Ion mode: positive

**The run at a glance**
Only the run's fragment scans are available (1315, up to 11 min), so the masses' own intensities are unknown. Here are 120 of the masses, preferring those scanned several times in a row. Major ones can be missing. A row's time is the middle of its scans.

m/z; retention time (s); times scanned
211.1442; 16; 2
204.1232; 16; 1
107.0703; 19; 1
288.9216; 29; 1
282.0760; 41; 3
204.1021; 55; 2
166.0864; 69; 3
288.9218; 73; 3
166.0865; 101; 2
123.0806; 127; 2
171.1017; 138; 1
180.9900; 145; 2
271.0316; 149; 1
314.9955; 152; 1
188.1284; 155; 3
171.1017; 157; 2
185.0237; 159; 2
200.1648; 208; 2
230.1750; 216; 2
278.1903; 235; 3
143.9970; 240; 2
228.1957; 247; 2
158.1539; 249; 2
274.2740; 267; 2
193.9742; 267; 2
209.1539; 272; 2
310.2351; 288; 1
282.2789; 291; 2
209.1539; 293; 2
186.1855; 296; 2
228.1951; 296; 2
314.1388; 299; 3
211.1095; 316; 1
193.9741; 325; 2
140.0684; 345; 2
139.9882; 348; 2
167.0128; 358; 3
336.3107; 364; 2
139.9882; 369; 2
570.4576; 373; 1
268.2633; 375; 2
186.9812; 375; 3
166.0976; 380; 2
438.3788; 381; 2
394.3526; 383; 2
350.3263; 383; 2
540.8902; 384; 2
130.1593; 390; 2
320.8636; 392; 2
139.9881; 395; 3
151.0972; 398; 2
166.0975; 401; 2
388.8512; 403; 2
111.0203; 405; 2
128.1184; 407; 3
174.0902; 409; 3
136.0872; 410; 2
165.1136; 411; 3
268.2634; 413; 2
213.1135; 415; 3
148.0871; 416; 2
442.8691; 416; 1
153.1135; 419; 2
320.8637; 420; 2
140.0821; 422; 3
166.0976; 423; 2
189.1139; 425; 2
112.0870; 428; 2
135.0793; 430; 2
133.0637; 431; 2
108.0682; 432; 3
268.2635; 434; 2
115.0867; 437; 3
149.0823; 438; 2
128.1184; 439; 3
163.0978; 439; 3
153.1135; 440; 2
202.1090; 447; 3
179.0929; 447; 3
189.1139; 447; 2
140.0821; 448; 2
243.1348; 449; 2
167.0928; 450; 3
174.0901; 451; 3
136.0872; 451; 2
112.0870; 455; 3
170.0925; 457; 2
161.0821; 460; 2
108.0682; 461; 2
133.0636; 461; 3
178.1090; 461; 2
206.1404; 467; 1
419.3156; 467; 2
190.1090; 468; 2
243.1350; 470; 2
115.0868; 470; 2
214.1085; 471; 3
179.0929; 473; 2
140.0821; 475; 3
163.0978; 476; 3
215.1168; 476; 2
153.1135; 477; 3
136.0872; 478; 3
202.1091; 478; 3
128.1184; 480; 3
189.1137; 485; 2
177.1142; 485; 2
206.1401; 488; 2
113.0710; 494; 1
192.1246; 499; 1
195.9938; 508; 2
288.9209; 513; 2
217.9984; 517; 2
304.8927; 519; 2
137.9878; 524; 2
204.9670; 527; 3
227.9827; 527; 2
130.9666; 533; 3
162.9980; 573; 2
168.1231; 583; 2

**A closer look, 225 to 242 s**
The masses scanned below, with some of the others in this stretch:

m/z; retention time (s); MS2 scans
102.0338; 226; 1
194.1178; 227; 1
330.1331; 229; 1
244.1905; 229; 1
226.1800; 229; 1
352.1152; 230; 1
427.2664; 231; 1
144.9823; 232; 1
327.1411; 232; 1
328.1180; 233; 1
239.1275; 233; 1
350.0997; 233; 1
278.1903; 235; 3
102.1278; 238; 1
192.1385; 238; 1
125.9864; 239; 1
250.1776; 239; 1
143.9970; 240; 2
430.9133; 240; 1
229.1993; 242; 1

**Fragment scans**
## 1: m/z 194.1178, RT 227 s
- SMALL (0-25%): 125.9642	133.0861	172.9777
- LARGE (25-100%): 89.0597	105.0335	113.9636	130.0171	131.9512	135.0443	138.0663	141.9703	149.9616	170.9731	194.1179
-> Ion formula probably C11H16NO2+. This scan alone may not settle the call.

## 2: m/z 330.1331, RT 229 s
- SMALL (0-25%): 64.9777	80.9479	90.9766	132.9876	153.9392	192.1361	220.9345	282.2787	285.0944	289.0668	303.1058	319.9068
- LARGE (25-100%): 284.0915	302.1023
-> Neutral losses: C2H4 to 302.1023, C2H6O to 284.0915. Formula candidates: C18H20NO5+, score 0.42. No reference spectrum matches.

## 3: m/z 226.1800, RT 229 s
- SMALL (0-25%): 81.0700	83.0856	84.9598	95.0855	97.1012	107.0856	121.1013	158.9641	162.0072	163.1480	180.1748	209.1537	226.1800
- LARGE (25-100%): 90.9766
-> Ion formula probably C13H24NO2+. Some main peaks are unassigned, so the spectrum may be mixed.

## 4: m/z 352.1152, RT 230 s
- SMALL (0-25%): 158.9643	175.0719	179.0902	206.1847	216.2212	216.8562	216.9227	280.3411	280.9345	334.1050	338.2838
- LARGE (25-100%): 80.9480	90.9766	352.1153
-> Composition C18H19NNaO5+; not identified further. Another ion of the same compound would help confirm this. Some main peaks are unassigned, so the spectrum may be mixed.

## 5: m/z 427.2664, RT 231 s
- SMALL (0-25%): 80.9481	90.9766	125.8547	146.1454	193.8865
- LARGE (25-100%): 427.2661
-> Composition C21H40NaO7+; not identified further. Another ion of the same compound would help confirm this.

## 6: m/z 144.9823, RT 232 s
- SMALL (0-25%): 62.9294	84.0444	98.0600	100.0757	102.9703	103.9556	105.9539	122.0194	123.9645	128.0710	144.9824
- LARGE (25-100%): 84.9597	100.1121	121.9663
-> Reads as inorganic or metal-containing ion. (p = 0.80)

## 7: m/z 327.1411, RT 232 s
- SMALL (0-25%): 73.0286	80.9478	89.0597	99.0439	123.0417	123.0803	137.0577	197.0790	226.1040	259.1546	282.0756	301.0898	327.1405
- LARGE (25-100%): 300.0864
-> Ion formula probably C14H24NaO7+. This scan alone may not settle the call. Some main peaks are unassigned, so the spectrum may be mixed.

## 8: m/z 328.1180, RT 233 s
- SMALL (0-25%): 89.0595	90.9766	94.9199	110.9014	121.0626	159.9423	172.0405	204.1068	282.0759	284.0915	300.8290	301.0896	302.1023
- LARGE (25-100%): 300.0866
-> C18H18NO5+; most likely C18H17NO5 as [M+H]+. No structure assigned. (p = 0.89).
Fragment ions:
  282.0759 C16H12NO4+ (loss of C2H6O)
  284.0915 C16H14NO4+ (loss of C2H4O)
  300.0866 C16H14NO5+ (loss of C2H4)
  302.1023 C16H16NO5+ (loss of C2H2)

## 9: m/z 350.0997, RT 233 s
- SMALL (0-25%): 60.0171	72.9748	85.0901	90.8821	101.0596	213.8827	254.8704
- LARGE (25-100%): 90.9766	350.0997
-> Comes out with scan 8, and the two masses fit one molecule, C18H17NO5, as [M+H]+ there and [M+Na]+ here. That would make the ion C18H17NNaO5+.

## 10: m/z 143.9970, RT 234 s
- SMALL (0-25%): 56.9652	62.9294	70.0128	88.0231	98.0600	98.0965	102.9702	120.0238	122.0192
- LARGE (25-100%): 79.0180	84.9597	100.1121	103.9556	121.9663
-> By mass alone: 79.0180 C5H3O+. No formula scored well. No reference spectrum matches.

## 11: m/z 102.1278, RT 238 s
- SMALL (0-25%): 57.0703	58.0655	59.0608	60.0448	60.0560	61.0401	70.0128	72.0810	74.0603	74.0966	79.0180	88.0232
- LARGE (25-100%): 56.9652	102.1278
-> Ion formula probably C6H16N+.

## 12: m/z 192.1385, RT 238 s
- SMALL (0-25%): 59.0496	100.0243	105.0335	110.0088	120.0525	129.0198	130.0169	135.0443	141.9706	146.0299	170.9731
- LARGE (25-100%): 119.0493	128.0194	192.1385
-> Composition C12H18NO+; not identified further.

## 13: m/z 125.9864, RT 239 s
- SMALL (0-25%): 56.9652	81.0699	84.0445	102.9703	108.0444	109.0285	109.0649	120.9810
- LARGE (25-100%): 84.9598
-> Likely calcium adduct ion: CaC3H4NO2+. (p = 0.65)

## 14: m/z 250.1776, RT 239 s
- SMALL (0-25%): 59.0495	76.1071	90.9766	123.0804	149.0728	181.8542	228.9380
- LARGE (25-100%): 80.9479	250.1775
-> Composition C13H25NNaO2+; not identified further. Another ion of the same compound would help confirm this.

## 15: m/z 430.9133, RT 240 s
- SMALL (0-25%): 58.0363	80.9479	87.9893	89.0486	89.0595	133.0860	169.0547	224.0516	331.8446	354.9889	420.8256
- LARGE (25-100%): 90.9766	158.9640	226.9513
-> Reads as salt cluster ion. (p = 0.84)

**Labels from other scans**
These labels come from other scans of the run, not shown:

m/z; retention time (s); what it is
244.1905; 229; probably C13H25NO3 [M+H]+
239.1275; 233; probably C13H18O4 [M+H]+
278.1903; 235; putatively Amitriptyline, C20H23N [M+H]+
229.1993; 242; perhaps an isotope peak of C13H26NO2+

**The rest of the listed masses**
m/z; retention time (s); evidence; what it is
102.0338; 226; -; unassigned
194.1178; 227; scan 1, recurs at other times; tentatively C11H16NO2+ (perhaps background, or a peak's tail)
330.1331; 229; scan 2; unassigned
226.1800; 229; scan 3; tentatively C13H24NO2+ (the spectrum may be mixed)
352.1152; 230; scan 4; probably C18H19NNaO5+ (the spectrum may be mixed)
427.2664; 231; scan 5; probably C21H40NaO7+
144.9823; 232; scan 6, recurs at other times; probably an inorganic or metal-containing ion (perhaps background, or a peak's tail)
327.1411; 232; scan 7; tentatively C14H24NaO7+ (the spectrum may be mixed)
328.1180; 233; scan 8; probably C18H17NO5 [M+H]+
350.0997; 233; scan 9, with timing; probably [M+Na]+ of the molecule that gives 328.1180 (C18H17NO5)
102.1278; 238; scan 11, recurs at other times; tentatively C6H16N+ (perhaps background, or a peak's tail)
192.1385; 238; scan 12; probably C12H18NO+
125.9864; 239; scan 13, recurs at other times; probably a calcium adduct ion (perhaps background, or a peak's tail)
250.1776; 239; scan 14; probably C13H25NNaO2+
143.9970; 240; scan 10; unassigned
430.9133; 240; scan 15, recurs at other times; probably a salt cluster ion (perhaps background, or a peak's tail)

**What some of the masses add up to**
- At 233 s, 2 masses probably come from one molecule, C18H17NO5: 328.1180 [M+H]+ and 350.0997 [M+Na]+.